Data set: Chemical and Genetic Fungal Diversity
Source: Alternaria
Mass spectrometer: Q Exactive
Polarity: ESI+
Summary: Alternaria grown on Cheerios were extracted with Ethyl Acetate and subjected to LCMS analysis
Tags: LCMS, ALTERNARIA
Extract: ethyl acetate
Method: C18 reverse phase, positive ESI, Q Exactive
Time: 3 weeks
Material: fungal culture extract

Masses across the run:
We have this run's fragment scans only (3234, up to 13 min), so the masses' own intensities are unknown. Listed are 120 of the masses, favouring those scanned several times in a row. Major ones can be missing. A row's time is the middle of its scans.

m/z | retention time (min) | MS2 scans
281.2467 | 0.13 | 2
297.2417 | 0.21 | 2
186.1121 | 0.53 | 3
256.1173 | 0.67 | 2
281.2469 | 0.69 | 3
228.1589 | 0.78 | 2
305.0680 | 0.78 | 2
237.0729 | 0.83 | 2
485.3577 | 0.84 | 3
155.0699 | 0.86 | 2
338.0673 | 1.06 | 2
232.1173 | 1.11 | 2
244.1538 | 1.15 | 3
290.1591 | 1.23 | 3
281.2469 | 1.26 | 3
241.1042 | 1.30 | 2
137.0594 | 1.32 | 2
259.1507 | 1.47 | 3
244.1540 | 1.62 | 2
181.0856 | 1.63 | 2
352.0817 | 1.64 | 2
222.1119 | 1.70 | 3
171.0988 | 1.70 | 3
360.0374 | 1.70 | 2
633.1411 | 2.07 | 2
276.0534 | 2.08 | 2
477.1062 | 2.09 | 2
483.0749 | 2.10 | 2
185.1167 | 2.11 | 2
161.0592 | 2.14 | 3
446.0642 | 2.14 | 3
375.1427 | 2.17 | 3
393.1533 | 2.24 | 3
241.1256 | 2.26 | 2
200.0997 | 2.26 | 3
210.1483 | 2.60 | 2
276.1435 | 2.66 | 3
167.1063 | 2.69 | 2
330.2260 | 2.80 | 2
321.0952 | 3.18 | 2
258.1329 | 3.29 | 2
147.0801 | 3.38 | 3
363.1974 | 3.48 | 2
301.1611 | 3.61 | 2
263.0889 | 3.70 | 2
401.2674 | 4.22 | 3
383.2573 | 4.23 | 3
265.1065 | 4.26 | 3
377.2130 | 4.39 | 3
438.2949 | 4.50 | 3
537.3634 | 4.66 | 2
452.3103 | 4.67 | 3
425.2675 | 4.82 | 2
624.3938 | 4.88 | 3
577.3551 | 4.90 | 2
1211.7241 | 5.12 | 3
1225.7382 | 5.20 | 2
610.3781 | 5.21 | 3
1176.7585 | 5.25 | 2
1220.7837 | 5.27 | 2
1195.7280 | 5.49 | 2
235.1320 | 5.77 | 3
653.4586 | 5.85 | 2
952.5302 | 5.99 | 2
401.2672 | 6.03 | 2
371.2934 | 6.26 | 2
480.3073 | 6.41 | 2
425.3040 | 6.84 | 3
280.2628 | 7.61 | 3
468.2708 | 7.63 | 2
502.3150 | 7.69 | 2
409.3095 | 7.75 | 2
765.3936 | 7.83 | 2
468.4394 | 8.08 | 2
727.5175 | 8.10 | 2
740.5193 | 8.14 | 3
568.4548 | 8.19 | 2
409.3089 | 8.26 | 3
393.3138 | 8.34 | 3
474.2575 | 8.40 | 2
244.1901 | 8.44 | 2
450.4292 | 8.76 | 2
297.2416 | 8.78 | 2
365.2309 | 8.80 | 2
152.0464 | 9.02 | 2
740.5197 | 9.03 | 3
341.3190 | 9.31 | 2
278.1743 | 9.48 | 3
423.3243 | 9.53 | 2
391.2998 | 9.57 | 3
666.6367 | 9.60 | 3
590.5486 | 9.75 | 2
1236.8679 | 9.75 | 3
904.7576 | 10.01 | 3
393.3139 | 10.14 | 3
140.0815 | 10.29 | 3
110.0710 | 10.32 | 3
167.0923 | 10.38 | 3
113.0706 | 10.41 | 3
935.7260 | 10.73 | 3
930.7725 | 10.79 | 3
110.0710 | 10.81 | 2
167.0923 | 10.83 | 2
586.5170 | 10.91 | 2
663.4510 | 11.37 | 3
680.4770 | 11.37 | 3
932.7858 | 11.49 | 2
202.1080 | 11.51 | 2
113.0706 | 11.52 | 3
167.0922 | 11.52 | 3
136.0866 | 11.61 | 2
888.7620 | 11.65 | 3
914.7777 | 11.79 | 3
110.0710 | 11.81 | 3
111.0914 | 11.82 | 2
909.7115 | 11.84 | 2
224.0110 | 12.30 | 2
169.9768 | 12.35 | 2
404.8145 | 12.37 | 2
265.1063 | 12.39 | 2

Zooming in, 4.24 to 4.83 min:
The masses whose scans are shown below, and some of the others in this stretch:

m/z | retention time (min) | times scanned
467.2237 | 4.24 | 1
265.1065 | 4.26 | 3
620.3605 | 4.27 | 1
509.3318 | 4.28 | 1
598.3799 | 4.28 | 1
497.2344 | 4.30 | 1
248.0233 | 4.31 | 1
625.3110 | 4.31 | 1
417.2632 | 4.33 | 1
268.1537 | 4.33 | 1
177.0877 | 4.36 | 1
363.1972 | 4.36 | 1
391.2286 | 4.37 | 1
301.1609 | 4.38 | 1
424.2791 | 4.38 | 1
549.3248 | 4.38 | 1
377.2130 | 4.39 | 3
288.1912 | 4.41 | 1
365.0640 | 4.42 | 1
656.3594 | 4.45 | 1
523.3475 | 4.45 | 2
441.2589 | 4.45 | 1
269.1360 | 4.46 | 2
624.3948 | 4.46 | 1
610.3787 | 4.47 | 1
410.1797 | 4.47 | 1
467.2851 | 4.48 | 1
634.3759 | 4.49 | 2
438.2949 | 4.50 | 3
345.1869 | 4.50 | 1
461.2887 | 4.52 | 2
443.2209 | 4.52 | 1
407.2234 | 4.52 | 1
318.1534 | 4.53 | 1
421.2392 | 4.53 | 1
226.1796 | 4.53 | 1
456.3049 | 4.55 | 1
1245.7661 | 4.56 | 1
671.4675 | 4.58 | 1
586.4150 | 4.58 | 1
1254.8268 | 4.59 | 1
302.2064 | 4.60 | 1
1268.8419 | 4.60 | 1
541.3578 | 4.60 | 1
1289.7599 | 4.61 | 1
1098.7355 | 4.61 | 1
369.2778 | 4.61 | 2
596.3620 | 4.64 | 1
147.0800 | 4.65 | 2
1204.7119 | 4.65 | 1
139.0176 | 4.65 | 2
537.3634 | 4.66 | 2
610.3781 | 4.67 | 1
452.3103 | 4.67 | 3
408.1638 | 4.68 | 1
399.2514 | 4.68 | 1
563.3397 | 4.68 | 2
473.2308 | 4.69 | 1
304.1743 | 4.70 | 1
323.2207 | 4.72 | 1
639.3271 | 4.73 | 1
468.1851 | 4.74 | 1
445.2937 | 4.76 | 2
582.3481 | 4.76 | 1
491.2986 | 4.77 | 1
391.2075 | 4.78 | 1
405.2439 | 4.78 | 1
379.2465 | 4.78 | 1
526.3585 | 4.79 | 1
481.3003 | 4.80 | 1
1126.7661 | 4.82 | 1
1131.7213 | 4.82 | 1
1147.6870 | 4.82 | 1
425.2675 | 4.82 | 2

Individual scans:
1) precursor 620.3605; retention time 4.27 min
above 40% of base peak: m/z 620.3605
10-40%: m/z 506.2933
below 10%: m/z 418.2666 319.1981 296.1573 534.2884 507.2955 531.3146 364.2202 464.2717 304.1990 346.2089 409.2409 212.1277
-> Ion C29H51N5NaO8+, likely [M+Na]+ of C29H51N5O8; structure open. (p = 0.99) Likely class: Peptidomimetics.

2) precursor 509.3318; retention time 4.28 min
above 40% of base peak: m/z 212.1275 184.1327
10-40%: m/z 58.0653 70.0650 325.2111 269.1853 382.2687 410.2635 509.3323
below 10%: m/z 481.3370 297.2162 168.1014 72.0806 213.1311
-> Ion C26H45N4O6+, likely [M+H]+ of C26H44N4O6; structure open. (p = 1.00)

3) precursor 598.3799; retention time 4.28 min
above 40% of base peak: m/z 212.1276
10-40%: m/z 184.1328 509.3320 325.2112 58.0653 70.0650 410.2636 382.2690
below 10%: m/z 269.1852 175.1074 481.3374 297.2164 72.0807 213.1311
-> Elutes with scan 1, and together they fit one molecule, C29H51N5O8, as [M+Na]+ there and [M+H]+ here. The ion is then C29H52N5O8+.

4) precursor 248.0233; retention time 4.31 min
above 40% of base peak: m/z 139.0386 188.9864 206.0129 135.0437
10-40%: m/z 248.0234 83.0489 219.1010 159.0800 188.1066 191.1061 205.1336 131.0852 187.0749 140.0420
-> Ion C10H12Cl2NO2+, likely [M+H]+ of C10H11Cl2NO2; structure open. (p = 0.99)

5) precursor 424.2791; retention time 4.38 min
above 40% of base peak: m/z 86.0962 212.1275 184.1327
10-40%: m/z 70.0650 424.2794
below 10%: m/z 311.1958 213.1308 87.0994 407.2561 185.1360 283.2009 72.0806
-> Ion C22H38N3O5+, likely [M+H]+ of C22H37N3O5; structure open. (p = 0.76)

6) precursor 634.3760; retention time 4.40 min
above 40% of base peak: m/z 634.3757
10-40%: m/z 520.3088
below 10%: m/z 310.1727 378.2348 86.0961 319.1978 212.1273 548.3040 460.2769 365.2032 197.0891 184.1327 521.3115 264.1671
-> Ion C30H53N5NaO8+, likely [M+Na]+ of C30H53N5O8; structure open. (p = 0.98)

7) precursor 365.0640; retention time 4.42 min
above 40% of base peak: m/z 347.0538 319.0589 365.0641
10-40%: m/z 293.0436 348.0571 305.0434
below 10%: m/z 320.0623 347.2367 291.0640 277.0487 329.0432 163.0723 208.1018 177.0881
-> Ion C20H13O7+, likely [M+H]+ of C20H12O7; structure open. (p = 0.95)

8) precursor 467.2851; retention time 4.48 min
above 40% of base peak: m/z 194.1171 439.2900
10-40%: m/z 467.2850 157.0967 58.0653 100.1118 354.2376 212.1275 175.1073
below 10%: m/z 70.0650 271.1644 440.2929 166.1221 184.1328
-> Ion C23H39N4O6+, likely [M+H]+ of C23H38N4O6; structure open. (p = 0.99) Likely class: Peptidomimetics.

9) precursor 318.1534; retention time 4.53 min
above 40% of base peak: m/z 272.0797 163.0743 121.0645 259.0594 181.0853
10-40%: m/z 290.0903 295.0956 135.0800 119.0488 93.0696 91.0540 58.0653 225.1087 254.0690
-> Tentative composition C14H24NO7+. (p = 0.57)

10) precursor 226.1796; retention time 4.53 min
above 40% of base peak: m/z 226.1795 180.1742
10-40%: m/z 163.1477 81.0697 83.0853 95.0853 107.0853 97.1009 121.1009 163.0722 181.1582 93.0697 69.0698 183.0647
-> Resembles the [M+H-H2O]+ spectrum of FA 13:1;O2 (m/z 227.1642); the precursor differs by +HN -O. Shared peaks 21, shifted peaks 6. Ion formula C13H24NO2+. Treat the relationship as a lead only.

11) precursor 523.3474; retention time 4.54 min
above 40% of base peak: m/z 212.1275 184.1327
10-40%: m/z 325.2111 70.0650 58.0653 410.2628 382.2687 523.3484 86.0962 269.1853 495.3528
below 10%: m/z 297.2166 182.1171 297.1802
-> Ion C27H47N4O6+, likely [M+H]+ of C27H46N4O6; structure open. (p = 0.93)

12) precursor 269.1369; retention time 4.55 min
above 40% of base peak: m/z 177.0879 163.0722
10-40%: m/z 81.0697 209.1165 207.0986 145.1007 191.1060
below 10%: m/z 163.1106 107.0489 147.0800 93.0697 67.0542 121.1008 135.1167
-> Composition C14H21O5+; not identified further. A better scan would help confirm this. Much of the strong signal is not assigned to this ion.

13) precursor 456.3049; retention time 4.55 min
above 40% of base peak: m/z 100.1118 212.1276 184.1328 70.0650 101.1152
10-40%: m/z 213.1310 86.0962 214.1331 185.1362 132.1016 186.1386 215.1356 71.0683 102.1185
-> Ion C23H42N3O6+, likely [M+H]+ of C23H41N3O6; structure open. (p = 0.81)

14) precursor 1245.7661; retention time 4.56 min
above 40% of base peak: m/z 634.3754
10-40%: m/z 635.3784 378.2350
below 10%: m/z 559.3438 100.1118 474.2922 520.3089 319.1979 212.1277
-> Appears at about the same time as scan 6, and the two masses fit one molecule, C30H53N5O8, as [M+Na]+ there and [2M+Na]+ here. So this ion is probably C60H106N10NaO16+.

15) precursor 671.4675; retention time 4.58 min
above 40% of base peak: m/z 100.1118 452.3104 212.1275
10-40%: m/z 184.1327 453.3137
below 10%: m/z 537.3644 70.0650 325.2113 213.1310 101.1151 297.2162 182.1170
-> Ion C33H63N6O8+, likely [M+NH4]+ of C33H59N5O8; structure open. (p = 0.92)

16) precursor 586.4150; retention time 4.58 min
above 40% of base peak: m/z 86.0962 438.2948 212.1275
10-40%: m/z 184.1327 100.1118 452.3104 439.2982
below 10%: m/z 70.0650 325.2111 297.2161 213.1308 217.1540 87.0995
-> Ion C29H56N5O7+, likely [M+NH4]+ of C29H52N4O7; structure open. (p = 0.91)

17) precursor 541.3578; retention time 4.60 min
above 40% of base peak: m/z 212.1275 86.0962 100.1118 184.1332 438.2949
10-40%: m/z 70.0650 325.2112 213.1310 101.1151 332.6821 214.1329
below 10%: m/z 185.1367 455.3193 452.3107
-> Ion C27H49N4O7+, likely [M+H]+ of C27H48N4O7; structure open. (p = 0.97) Likely class: Carboxylic acids and derivatives.

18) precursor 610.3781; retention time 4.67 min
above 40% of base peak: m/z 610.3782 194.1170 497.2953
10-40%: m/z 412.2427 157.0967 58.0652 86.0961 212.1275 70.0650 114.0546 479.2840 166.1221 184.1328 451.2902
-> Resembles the [M+H]+ spectrum of Destruxin B (CCC(C)C1NC(=O)C2CCCN2C(=O)C(CC(C)C)OC(=O)CCNC(=O)C(C)N(C)C(=O)C(C(C)C)N(C)C1=O, m/z 594.3861); the precursor differs by +O. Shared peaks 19, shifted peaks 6. Likely C30H51N5O8, observed as [M+H]+. Treat the relationship as a lead only.

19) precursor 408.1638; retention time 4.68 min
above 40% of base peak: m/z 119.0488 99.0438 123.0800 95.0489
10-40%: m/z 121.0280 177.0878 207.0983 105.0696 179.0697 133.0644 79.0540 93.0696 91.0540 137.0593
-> Ion C20H26NO8+, likely [M+NH4]+ of C20H22O8; structure open. (p = 0.97)

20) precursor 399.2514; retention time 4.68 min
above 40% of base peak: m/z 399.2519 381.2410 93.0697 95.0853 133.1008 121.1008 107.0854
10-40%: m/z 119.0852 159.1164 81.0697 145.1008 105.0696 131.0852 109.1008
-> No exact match. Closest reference: terpestacin, CC1=CCC2(C)C(=O)C(=O)C(=C(C)CO)C2CCC(C)C(O)CCC(C)=CCC1 ([M+H]+ 403.2843), shifted by -4.0313 (-H4). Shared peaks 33, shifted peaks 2. Ion C25H35O4+, neutral C25H34O4. Most simply four fewer hydrogens (two more double bonds or rings), position undetermined. The scaffold is a hypothesis.

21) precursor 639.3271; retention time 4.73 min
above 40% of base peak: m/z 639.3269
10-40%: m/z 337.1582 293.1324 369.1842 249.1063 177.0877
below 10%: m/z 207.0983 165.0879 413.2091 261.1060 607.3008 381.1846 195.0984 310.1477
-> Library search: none. No confident formula. Losses from the precursor: CH4O to 607.3008.

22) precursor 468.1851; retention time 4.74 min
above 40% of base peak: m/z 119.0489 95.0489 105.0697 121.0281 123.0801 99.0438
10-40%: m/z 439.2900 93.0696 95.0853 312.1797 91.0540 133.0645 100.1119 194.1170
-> Composition C22H30NO10+; not identified further. (p = 0.96)

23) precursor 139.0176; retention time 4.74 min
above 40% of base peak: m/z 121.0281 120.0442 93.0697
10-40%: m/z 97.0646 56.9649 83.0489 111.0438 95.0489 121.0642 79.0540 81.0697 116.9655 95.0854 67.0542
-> Probably not a sample metabolite as such: calcium adduct ion, CaC4H7N2O+. A better scan would help confirm this. (p = 0.77)

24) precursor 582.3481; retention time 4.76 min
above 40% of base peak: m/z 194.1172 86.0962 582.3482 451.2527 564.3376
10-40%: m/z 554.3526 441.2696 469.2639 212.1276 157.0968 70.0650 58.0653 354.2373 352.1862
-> Ion C28H48N5O8+, likely [M+H]+ of C28H47N5O8; structure open. (p = 0.99)

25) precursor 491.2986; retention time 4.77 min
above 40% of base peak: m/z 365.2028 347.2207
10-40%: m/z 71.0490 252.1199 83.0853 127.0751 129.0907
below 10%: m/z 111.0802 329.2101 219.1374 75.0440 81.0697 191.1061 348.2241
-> Tentative composition C28H43O7+. A better scan would help confirm this. (p = 0.80)

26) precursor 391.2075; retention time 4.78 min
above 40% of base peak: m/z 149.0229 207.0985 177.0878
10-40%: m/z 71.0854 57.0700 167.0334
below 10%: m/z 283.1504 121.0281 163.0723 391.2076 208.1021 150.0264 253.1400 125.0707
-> Composition C20H32NaO6+; not identified further. (p = 0.98)

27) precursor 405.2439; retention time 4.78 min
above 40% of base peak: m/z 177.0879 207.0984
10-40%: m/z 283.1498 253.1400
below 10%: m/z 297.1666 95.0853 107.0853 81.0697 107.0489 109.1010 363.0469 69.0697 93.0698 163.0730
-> Composition C16H33N6O6+; not identified further. (p = 0.94)

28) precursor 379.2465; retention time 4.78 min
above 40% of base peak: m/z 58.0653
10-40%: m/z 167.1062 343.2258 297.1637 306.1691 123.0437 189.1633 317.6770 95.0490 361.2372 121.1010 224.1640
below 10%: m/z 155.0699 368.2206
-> Ion C22H35O5+, likely [M+H]+ of C22H34O5; structure open. Much of the strong signal is not assigned to this ion.

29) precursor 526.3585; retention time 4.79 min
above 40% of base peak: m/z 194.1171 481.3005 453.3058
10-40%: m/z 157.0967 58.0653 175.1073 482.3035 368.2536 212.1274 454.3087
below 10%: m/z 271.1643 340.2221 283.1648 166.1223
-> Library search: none. Candidate ion formulas, none certain: C26H48N5O6+ 0.20. Losses from the precursor: C2H7N to 481.3005. Low-mass fragments fit 166.1223 C10H16NO+, 157.0967 C7H13N2O2+, 58.0653 C3H8N+.

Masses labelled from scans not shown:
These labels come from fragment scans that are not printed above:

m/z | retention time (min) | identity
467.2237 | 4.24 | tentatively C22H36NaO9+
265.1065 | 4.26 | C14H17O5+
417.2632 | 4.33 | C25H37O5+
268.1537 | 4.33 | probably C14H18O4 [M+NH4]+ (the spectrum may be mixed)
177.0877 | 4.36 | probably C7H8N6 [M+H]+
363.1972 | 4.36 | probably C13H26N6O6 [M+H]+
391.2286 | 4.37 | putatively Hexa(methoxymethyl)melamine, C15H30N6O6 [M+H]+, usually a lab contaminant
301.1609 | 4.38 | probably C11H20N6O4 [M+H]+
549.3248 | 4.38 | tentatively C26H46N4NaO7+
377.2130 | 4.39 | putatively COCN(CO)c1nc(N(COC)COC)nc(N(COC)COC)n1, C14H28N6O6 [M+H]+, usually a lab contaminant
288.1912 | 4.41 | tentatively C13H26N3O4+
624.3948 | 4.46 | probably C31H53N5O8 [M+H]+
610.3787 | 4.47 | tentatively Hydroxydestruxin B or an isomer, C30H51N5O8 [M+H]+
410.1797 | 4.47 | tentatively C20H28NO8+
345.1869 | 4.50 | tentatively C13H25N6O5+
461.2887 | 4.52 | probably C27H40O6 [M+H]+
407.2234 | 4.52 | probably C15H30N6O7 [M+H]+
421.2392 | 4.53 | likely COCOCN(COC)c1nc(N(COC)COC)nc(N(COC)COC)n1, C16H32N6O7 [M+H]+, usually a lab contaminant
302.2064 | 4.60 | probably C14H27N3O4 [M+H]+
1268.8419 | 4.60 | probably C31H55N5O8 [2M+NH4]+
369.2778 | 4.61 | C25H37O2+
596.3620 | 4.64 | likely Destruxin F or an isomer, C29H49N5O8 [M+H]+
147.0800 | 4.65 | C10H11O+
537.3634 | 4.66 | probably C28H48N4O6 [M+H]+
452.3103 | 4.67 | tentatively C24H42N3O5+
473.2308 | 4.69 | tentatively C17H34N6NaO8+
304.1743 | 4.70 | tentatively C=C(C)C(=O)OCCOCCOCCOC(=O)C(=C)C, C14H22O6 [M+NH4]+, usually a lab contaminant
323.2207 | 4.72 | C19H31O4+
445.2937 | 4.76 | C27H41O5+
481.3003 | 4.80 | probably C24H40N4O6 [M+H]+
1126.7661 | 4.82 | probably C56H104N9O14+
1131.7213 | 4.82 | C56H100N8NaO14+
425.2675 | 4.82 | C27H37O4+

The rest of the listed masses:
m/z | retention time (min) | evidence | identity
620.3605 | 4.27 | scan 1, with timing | probably [M+Na]+ of the molecule that gives 598.3799 (C29H51N5O8)
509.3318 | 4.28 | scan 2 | probably C26H44N4O6 [M+H]+
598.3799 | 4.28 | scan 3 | probably C29H51N5O8 [M+H]+
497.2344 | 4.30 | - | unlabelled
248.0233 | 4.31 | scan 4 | probably C10H11Cl2NO2 [M+H]+
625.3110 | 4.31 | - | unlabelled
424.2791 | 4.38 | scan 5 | probably C22H37N3O5 [M+H]+
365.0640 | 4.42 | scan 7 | probably C20H12O7 [M+H]+
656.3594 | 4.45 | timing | probably [M+2Na-H]+ of the molecule that gives 634.3759 (C30H53N5O8)
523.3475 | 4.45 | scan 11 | probably C27H46N4O6 [M+H]+
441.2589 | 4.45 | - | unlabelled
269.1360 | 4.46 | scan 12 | probably C14H21O5+ (the spectrum may be mixed)
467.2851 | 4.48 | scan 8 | probably C23H38N4O6 [M+H]+
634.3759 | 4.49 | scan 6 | probably C30H53N5O8 [M+Na]+
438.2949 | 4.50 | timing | probably [M+H-H2O]+ of the molecule that gives 456.3049 (C23H41N3O6)
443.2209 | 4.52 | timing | probably [M+Na]+ of the molecule that gives 421.2392 (likely COCOCN(COC)c1nc(N(COC)COC)nc(N(COC)COC)n1), usually a lab contaminant
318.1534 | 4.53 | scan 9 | tentatively C14H24NO7+
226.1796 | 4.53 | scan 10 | C13H24NO2+
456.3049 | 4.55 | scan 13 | probably C23H41N3O6 [M+H]+
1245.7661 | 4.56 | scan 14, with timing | probably [2M+Na]+ of the molecule that gives 634.3759 (C30H53N5O8)
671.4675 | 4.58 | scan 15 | probably C33H59N5O8 [M+NH4]+
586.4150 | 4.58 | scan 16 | probably C29H52N4O7 [M+NH4]+
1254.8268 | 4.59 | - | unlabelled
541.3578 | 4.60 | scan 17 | probably C27H48N4O7 [M+H]+
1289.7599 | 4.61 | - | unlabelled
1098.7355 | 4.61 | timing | probably [2M+NH4]+ of the molecule that gives 541.3578 (C27H48N4O7)
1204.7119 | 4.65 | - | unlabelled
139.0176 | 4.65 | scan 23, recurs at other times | probably a calcium adduct ion (perhaps background, or a peak's tail)
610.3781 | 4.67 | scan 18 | probably C30H51N5O8 [M+H]+
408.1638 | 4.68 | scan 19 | probably C20H22O8 [M+NH4]+
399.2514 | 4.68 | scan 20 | probably C25H34O4 [M+H]+
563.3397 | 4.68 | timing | probably [M+Na]+ of the molecule that gives 541.3578 (C27H48N4O7)
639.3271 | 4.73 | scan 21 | unlabelled
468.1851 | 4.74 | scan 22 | C22H30NO10+
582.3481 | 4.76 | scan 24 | probably C28H47N5O8 [M+H]+
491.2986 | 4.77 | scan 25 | tentatively C28H43O7+
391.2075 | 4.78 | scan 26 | C20H32NaO6+
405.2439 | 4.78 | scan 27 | C16H33N6O6+
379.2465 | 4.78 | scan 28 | probably C22H34O5 [M+H]+ (the spectrum may be mixed)
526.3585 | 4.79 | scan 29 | unlabelled
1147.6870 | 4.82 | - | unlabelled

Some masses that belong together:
- At 4.28 min, 2 masses probably come from one molecule, C29H51N5O8: 598.3799 [M+H]+ and 620.3605 [M+Na]+.
- At 4.49 min, 3 masses probably come from one molecule, C30H53N5O8: 634.3759 [M+Na]+, 656.3594 [M+2Na-H]+ and 1245.7661 [2M+Na]+.
- At 4.53 min, 2 masses probably come from one molecule, likely COCOCN(COC)c1nc(N(COC)COC)nc(N(COC)COC)n1 (C16H32N6O7), usually a lab contaminant: 421.2392 [M+H]+ and 443.2209 [M+Na]+.
- At 4.55 min, 2 masses probably come from one molecule, C23H41N3O6: 456.3049 [M+H]+ and 438.2949 [M+H-H2O]+.
- At 4.60 min, 3 masses probably come from one molecule, C27H48N4O7: 541.3578 [M+H]+, 563.3397 [M+Na]+ and 1098.7355 [2M+NH4]+.